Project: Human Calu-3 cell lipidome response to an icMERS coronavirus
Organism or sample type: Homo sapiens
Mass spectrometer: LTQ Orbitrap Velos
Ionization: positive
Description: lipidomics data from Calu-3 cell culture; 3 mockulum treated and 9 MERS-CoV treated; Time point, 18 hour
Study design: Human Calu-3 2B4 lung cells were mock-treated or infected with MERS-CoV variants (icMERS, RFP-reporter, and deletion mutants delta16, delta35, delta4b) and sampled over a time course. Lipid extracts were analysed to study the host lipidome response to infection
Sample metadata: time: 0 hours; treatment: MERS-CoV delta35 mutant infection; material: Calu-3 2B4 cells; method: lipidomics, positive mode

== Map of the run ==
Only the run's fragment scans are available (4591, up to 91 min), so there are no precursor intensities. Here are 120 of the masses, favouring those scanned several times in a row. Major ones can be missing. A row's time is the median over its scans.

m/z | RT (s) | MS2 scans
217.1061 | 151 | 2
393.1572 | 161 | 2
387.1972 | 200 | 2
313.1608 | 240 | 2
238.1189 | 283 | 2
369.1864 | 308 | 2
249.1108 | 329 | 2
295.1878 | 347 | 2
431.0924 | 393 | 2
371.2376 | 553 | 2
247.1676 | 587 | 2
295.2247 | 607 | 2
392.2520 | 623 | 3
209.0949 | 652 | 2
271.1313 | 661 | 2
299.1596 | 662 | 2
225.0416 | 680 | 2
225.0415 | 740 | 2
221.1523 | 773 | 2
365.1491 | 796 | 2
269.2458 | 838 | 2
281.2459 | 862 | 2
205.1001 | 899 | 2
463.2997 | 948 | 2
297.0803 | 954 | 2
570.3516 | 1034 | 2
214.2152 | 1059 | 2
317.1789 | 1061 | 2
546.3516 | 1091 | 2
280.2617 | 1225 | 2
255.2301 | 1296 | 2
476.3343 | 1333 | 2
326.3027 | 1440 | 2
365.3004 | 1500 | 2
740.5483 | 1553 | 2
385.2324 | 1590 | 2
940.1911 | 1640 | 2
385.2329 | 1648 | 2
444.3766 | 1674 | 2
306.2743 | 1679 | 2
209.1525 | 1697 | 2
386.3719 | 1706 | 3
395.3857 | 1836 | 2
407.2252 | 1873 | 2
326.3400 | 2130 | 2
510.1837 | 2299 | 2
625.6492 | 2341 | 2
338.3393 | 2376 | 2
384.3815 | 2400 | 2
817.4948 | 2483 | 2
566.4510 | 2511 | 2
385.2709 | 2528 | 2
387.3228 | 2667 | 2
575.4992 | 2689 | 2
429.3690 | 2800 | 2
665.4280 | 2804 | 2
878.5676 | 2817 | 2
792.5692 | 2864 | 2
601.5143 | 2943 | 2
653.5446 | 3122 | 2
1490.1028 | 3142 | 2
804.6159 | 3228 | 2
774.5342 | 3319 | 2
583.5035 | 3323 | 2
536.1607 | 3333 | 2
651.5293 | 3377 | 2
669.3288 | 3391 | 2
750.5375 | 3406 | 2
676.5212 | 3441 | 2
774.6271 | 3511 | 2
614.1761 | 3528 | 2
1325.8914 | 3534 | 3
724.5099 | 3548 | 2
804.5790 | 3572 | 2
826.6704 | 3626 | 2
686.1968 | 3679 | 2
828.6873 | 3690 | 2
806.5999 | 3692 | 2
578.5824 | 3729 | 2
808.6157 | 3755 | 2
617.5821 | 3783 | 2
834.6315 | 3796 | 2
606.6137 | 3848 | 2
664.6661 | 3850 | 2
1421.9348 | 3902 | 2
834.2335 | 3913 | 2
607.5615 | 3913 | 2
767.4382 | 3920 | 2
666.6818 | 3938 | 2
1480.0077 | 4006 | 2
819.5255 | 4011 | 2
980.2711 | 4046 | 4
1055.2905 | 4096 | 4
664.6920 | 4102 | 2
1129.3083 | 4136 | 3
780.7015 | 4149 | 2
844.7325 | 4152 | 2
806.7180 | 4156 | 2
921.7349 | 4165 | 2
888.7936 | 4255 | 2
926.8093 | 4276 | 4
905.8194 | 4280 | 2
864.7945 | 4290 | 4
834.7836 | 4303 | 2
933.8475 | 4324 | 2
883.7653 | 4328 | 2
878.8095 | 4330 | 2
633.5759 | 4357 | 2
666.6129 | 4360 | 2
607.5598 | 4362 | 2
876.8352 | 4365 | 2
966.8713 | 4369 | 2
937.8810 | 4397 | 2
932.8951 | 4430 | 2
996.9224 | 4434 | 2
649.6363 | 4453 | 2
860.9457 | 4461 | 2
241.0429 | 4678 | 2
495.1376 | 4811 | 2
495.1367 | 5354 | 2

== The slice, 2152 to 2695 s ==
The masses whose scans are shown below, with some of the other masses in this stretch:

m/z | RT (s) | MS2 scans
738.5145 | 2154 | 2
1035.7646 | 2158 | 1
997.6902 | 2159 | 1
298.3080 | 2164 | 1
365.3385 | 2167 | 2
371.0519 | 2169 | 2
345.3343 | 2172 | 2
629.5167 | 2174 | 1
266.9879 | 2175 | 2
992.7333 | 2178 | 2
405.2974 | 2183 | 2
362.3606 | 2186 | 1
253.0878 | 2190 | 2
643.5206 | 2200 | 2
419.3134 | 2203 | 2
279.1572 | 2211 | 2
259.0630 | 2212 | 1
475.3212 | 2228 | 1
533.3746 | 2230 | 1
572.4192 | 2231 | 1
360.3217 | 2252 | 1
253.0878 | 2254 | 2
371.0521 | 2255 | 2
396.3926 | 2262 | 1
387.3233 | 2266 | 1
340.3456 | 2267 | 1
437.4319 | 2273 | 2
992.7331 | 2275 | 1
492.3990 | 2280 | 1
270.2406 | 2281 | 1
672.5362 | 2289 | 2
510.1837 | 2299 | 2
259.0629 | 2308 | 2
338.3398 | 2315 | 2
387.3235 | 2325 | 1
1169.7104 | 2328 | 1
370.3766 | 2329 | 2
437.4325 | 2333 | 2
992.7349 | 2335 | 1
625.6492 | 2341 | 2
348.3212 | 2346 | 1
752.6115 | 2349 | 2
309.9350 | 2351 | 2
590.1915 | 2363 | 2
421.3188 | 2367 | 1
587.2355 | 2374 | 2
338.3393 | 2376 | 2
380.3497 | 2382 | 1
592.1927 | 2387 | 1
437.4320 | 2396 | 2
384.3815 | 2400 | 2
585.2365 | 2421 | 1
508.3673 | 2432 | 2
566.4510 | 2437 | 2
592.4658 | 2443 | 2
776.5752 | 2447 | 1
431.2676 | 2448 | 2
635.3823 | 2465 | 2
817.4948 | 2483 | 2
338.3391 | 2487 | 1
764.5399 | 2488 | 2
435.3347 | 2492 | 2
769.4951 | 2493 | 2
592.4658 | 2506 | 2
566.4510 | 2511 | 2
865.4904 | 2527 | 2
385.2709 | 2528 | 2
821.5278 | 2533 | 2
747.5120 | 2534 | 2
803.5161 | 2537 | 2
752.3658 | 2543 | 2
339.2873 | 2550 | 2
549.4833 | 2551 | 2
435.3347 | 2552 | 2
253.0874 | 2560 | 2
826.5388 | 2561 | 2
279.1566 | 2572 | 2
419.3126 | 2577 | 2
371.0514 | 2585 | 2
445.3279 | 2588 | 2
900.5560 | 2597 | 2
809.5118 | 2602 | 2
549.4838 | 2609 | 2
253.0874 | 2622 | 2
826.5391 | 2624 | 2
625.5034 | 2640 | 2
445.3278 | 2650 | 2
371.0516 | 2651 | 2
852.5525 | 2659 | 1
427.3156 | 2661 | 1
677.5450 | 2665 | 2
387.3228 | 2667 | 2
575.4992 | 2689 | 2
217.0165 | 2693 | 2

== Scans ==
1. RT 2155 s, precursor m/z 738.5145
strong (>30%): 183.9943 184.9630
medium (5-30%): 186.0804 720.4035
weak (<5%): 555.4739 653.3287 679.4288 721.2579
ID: Candidate ion formulas, none certain: C38H78NO8P2+ 0.33.

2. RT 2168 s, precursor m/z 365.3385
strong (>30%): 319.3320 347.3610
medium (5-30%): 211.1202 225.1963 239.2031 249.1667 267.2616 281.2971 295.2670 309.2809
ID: Ion formula C24H45O2+; adduct and structure open. This scan alone may not settle the call. Much of the strong signal is not assigned to this ion.

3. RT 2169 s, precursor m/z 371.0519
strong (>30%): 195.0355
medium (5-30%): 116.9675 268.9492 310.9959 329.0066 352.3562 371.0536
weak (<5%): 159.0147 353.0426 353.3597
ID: Reads as metal adduct ion. Estimated probability 0.78.

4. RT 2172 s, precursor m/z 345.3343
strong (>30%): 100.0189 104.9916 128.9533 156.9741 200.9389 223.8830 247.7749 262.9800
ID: Tentative composition C21H45O3+.

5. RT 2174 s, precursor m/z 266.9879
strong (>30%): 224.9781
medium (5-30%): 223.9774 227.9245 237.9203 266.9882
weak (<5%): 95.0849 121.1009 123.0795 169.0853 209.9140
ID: Reads as inorganic or metal-containing ion. Estimated probability 0.80.

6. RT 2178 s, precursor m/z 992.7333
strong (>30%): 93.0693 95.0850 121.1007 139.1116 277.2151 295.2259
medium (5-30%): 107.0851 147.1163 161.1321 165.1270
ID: Tentative composition C57H102NO12+.
Peaks: m/z 93.0693 C7H9+; m/z 95.0850 C7H11+; m/z 107.0851 C8H11+; m/z 121.1007 C9H13+; m/z 139.1116 C9H15O+; m/z 147.1163 C11H15+; m/z 161.1321 C12H17+; m/z 165.1270 C11H17O+; m/z 277.2151 C18H29O2+; m/z 295.2259 C18H31O3+

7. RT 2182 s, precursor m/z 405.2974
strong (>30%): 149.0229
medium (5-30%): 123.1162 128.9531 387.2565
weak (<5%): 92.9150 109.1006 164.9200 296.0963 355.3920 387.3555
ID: Tentative composition C25H41O4+. This scan alone may not settle the call. Estimated probability 0.73.
Peaks: m/z 109.1006 C8H13+; m/z 123.1162 C9H15+; m/z 149.0229 C8H5O3+

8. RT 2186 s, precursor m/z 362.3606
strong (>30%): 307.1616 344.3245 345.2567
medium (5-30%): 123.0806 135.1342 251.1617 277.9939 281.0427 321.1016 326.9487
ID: Low-mass fragments fit 123.0806 C8H11O+.

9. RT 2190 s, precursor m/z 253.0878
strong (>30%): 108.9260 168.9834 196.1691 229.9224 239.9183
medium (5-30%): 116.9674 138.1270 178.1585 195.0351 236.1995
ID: No annotation.

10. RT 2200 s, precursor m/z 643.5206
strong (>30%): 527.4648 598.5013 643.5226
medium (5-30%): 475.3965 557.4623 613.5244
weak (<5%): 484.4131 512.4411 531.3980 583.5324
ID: Reads as inorganic or metal-containing ion. This scan alone may not settle the call. Estimated probability 0.78.

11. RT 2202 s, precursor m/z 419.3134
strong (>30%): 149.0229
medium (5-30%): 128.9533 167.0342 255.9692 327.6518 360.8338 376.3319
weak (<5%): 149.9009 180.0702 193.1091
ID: Likely formula C26H42O4 ([M+H]+, ion C26H43O4+). Estimated probability 0.81.
Ranked candidates for C26H42O4 [M+H]+: Diisononyl phthalate, CC(C)CCCCCCOC(=O)c1ccccc1C(=O)OCCCCCCC(C)C (0.13); Octyl decyl phthalate, CCCCCCCCCCOC(=O)c1ccccc1C(=O)OCCCCCCCC (0.07); Dinonyl phthalate, CCCCCCCCCOC(=O)c1ccccc1C(=O)OCCCCCCCCC (0.06); 1-O-heptyl 2-O-(9-methyldecyl) benzene-1,2-dicarboxylate, CCCCCCCOC(=O)c1ccccc1C(=O)OCCCCCCCCC(C)C (0.04); none of these (0.70)
Peaks: m/z 149.0229 C8H5O3+; m/z 167.0342 C8H7O4+

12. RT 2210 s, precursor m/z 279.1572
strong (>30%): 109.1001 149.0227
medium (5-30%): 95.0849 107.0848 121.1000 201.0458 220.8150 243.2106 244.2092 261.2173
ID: Likely formula C16H22O4 ([M+H]+, ion C16H23O4+). This scan alone may not settle the call. Estimated probability 0.76.
Ranked candidates for C16H22O4 [M+H]+: Dibutyl phthalate, CCCCOC(=O)c1ccccc1C(=O)OCCCC (0.11); Diisobutyl phthalate, CC(C)COC(=O)c1ccccc1C(=O)OCC(C)C (0.04); none of these (0.85)
Peaks: m/z 95.0849 C7H11+; m/z 107.0848 C8H11+; m/z 109.1001 C8H13+; m/z 121.1000 C9H13+; m/z 149.0227 C8H5O3+

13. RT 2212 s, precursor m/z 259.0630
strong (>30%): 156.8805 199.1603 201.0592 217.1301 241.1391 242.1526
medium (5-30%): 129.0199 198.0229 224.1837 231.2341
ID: Unassigned.

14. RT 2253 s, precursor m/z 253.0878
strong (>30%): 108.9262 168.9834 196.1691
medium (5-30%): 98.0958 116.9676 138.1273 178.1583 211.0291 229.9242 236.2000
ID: No confident match or formula.

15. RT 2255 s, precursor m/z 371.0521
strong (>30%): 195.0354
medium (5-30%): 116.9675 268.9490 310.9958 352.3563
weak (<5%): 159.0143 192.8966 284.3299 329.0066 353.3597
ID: Reads as metal adduct ion. Estimated probability 0.78.

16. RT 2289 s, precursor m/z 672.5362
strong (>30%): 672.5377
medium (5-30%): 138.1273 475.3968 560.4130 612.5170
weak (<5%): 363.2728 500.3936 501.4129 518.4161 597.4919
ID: Mass differences fit C2H4O2 to 612.5170. Candidate ion formulas, none certain: C38H74NO8+ 0.87. Top candidate: [M+H]+ of C38H73NO8. Assuming C38H74NO8+: assigned product ions: 612.5170 C36H70NO6+, 560.4130 C30H58NO8+, 501.4129 C29H57O6+, 500.3936 C28H54NO6+, 475.3968 C27H55O6+, 363.2728 C19H39O6+, 138.1273 C9H16N+.

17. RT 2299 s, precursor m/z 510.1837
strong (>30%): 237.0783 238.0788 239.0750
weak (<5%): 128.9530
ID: Candidate ion formulas, none certain: C26H28N3O8+ 0.24; C27H32N3O3S2+ 0.15.

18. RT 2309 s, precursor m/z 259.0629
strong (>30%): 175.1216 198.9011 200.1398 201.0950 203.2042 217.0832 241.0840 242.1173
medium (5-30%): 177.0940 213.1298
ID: Unknown.

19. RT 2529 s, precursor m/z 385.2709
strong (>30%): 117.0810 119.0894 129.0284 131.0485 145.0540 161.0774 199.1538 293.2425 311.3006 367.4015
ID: Ion formula C25H37O3+; adduct and structure open. This scan alone may not settle the call. Much of the strong signal is not assigned to this ion.

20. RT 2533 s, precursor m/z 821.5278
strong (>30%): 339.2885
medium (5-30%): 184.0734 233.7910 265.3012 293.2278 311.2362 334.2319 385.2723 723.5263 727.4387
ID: Tentative composition C46H78O10P+.
Peaks: m/z 311.2362 C22H31O+; m/z 339.2885 C21H39O3+; m/z 385.2723 C25H37O3+

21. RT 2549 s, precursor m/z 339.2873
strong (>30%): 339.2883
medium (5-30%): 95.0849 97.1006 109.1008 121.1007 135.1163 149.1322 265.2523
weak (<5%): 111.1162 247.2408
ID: Likely formula C21H40O4 ([M+H-H2O]+, ion C21H39O3+). Estimated probability 0.84.
Peaks: m/z 95.0849 C7H11+; m/z 97.1006 C7H13+; m/z 109.1008 C8H13+; m/z 111.1162 C8H15+; m/z 121.1007 C9H13+; m/z 135.1163 C10H15+; m/z 149.1322 C11H17+; m/z 247.2408 C18H31+ (C3H8O3 lost); m/z 265.2523 C18H33O+ (C3H6O2 lost); m/z 339.2883 C21H39O3+ precursor

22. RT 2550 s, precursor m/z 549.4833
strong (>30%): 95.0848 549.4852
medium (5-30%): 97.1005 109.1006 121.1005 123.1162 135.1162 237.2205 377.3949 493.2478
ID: Likely formula C35H66O5 ([M+H-H2O]+, ion C35H65O4+). Estimated probability 0.90.
Peaks: m/z 95.0848 C7H11+; m/z 97.1005 C7H13+; m/z 109.1006 C8H13+; m/z 121.1005 C9H13+; m/z 123.1162 C9H15+; m/z 135.1162 C10H15+; m/z 237.2205 C16H29O+; m/z 549.4852 C35H65O4+ precursor

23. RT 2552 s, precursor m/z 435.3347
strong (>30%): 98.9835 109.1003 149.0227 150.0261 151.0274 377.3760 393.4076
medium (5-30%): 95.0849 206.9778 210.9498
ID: Low-mass fragments fit 109.1003 C8H13+, 95.0849 C7H11+.

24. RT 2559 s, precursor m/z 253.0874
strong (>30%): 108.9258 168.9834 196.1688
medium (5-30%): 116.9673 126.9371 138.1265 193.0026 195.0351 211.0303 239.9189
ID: Unknown.

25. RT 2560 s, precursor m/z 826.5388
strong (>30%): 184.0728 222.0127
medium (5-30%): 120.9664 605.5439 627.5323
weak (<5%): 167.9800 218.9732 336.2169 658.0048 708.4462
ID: Tentative composition C41H81NO13P+. Another ion of the same compound would help confirm this. Estimated probability 0.54.
Peaks: m/z 184.0728 C5H15NO4P+

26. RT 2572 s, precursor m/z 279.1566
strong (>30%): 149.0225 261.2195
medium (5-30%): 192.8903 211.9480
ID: Likely formula C16H22O4 ([M+H]+, ion C16H23O4+). Estimated probability 0.77.
Ranked candidates for C16H22O4 [M+H]+: Octyl hydrogen phthalate, CCCCCCCCOC(=O)c1ccccc1C(=O)O (0.26); Dibutyl phthalate, CCCCOC(=O)c1ccccc1C(=O)OCCCC (0.05); Diisobutyl phthalate, CC(C)COC(=O)c1ccccc1C(=O)OCC(C)C (0.04); none of these (0.65)
Peaks: m/z 149.0225 C8H5O3+

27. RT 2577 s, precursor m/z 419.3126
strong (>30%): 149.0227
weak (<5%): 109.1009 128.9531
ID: Likely formula C26H42O4 ([M+H]+, ion C26H43O4+). Estimated probability 0.90.
Peaks: m/z 149.0227 C8H5O3+

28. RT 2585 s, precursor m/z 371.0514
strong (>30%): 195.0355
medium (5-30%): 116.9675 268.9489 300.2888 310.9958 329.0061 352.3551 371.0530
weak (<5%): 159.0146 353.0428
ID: Reads as metal adduct ion. Estimated probability 0.78.

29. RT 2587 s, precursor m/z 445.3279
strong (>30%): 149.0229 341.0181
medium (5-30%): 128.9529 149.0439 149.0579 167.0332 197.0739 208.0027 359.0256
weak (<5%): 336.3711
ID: Reads as siloxane background ion. This scan alone may not settle the call. Estimated probability 0.93.

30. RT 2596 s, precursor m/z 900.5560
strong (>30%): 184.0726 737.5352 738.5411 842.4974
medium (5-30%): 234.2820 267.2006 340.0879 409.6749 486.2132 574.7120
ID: Tentative composition C47H83NO13P+. Estimated probability 0.85. Class: Glycerophospholipids. Another ion of the same compound would help confirm this.
Peaks: m/z 184.0726 C5H15NO4P+; m/z 486.2132 C27H35O6P+•; m/z 738.5411 C42H77NO7P+

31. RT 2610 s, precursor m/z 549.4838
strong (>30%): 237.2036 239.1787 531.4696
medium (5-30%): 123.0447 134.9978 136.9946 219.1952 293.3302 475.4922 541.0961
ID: Tentative composition C35H65O4+.

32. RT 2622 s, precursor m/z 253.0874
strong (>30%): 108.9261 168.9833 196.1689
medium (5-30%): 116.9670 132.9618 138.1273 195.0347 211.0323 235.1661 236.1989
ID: No annotation.

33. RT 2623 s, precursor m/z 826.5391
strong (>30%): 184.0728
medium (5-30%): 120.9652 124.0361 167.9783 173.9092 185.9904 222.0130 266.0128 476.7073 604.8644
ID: Tentative composition C41H81NO13P+. Another ion of the same compound would help confirm this. Estimated probability 0.55.
Peaks: m/z 184.0728 C5H15NO4P+; m/z 266.0128 C7H8NO10+

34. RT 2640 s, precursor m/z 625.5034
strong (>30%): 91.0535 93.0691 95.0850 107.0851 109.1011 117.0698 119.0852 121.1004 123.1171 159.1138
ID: Low-mass fragments fit 123.1171 C9H15+, 121.1004 C9H13+, 119.0852 C9H11+, 117.0698 C9H9+, 109.1011 C8H13+, 107.0851 C8H11+, 95.0850 C7H11+, 93.0691 C7H9+, 91.0535 C7H7+. Commonly read as 91.0535 (benzyl or tropylium), though other structures fit.

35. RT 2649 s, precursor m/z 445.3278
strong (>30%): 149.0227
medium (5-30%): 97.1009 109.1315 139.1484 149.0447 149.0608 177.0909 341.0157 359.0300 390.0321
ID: Likely formula C28H44O4 ([M+H]+, ion C28H45O4+). Estimated probability 0.80.
Ranked candidates for C28H44O4 [M+H]+: CCCCCCC=CCCOC(=O)c1ccccc1C(=O)OCCCCCCCCCC (in silico) (0.11); none of these (0.89)
Peaks: m/z 97.1009 C7H13+; m/z 139.1484 C10H19+; m/z 149.0227 C8H5O3+; m/z 177.0909 C11H13O2+

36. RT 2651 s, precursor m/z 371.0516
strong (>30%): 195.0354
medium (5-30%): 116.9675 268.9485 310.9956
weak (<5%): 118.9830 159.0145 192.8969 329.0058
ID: Reads as metal adduct ion. Estimated probability 0.78.

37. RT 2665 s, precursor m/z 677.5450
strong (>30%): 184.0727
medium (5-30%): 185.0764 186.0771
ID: Reads as inorganic or metal-containing ion. This scan alone may not settle the call. Estimated probability 0.78.

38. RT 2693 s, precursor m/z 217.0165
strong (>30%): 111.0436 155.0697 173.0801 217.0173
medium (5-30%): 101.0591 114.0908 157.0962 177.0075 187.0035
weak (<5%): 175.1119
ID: Low-mass fragments fit 111.0436 C6H7O2+.

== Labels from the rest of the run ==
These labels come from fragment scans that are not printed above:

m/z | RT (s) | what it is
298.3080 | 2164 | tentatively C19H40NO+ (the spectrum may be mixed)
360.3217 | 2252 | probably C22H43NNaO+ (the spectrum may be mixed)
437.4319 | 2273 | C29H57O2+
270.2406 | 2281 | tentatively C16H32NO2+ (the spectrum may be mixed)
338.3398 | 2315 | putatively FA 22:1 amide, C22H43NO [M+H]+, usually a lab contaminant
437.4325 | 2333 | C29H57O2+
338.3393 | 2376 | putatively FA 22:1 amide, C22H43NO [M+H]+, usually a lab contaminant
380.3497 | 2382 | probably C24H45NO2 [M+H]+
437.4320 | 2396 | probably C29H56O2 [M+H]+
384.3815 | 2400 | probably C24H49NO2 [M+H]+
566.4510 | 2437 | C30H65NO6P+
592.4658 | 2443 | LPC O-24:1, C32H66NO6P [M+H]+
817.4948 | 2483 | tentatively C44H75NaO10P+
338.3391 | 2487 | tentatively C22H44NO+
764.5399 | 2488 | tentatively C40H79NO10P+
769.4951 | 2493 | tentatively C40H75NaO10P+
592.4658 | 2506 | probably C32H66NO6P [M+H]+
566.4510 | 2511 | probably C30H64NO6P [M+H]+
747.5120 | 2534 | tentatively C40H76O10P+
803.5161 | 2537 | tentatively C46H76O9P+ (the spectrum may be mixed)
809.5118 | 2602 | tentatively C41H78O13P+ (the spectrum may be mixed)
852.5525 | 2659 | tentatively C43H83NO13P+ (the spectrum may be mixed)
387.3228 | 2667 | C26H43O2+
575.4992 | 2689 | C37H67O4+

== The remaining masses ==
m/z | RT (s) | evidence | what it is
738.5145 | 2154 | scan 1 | unknown
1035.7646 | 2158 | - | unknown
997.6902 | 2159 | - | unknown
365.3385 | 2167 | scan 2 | probably C24H45O2+ (the spectrum may be mixed)
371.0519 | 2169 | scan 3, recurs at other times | probably a metal adduct ion (perhaps background, or a peak's tail)
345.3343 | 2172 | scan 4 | tentatively C21H45O3+
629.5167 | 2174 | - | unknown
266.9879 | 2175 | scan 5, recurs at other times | probably an inorganic or metal-containing ion (perhaps background, or a peak's tail)
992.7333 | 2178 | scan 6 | tentatively C57H102NO12+
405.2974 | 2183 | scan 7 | tentatively C25H41O4+
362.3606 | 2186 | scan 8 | unknown
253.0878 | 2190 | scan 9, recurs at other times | unknown (perhaps background, or a peak's tail)
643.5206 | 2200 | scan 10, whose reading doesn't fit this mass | unknown
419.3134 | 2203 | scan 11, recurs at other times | probably C26H42O4 [M+H]+ (perhaps background, or a peak's tail)
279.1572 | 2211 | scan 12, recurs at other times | probably C16H22O4 [M+H]+ (perhaps background, or a peak's tail)
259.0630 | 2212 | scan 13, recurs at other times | unknown (perhaps background, or a peak's tail)
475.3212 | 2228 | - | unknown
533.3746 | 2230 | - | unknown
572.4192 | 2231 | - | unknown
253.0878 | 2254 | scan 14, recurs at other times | unknown (perhaps background, or a peak's tail)
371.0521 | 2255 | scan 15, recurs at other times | probably a metal adduct ion (perhaps background, or a peak's tail)
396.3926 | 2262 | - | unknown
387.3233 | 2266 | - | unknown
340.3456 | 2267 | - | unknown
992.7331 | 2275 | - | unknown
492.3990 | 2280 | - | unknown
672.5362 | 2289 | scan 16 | unknown
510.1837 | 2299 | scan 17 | unknown
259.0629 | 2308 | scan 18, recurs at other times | unknown (perhaps background, or a peak's tail)
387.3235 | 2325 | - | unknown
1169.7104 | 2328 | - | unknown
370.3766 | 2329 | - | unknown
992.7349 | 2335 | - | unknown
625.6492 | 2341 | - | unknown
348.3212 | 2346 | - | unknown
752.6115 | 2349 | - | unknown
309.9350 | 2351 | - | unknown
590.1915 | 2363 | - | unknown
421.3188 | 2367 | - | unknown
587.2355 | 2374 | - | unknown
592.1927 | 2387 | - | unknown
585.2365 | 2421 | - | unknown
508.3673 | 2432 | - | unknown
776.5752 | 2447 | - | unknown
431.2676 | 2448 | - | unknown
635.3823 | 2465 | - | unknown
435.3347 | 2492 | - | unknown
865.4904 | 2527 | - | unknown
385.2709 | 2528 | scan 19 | probably C25H37O3+ (the spectrum may be mixed)
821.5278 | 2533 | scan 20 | tentatively C46H78O10P+
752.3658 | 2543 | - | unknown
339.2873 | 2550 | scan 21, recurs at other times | probably C21H40O4 [M+H-H2O]+ (perhaps background, or a peak's tail)
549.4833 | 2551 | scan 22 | probably C35H66O5 [M+H-H2O]+
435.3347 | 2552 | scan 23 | unknown
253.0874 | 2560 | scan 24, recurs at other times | unknown (perhaps background, or a peak's tail)
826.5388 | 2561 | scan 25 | tentatively C41H81NO13P+
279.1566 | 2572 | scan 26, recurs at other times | probably C16H22O4 [M+H]+ (perhaps background, or a peak's tail)
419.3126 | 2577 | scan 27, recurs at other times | probably C26H42O4 [M+H]+ (perhaps background, or a peak's tail)
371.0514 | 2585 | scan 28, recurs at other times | probably a metal adduct ion (perhaps background, or a peak's tail)
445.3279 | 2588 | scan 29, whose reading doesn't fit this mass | unknown
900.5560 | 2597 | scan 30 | tentatively C47H83NO13P+
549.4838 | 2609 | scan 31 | tentatively C35H65O4+
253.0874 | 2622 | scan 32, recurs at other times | unknown (perhaps background, or a peak's tail)
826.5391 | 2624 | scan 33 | tentatively C41H81NO13P+
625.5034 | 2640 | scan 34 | unknown
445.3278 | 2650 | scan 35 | probably C28H44O4 [M+H]+
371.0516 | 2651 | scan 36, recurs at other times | probably a metal adduct ion (perhaps background, or a peak's tail)
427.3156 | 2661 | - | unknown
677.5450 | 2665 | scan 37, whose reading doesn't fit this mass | unknown
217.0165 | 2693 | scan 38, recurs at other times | unknown (perhaps background, or a peak's tail)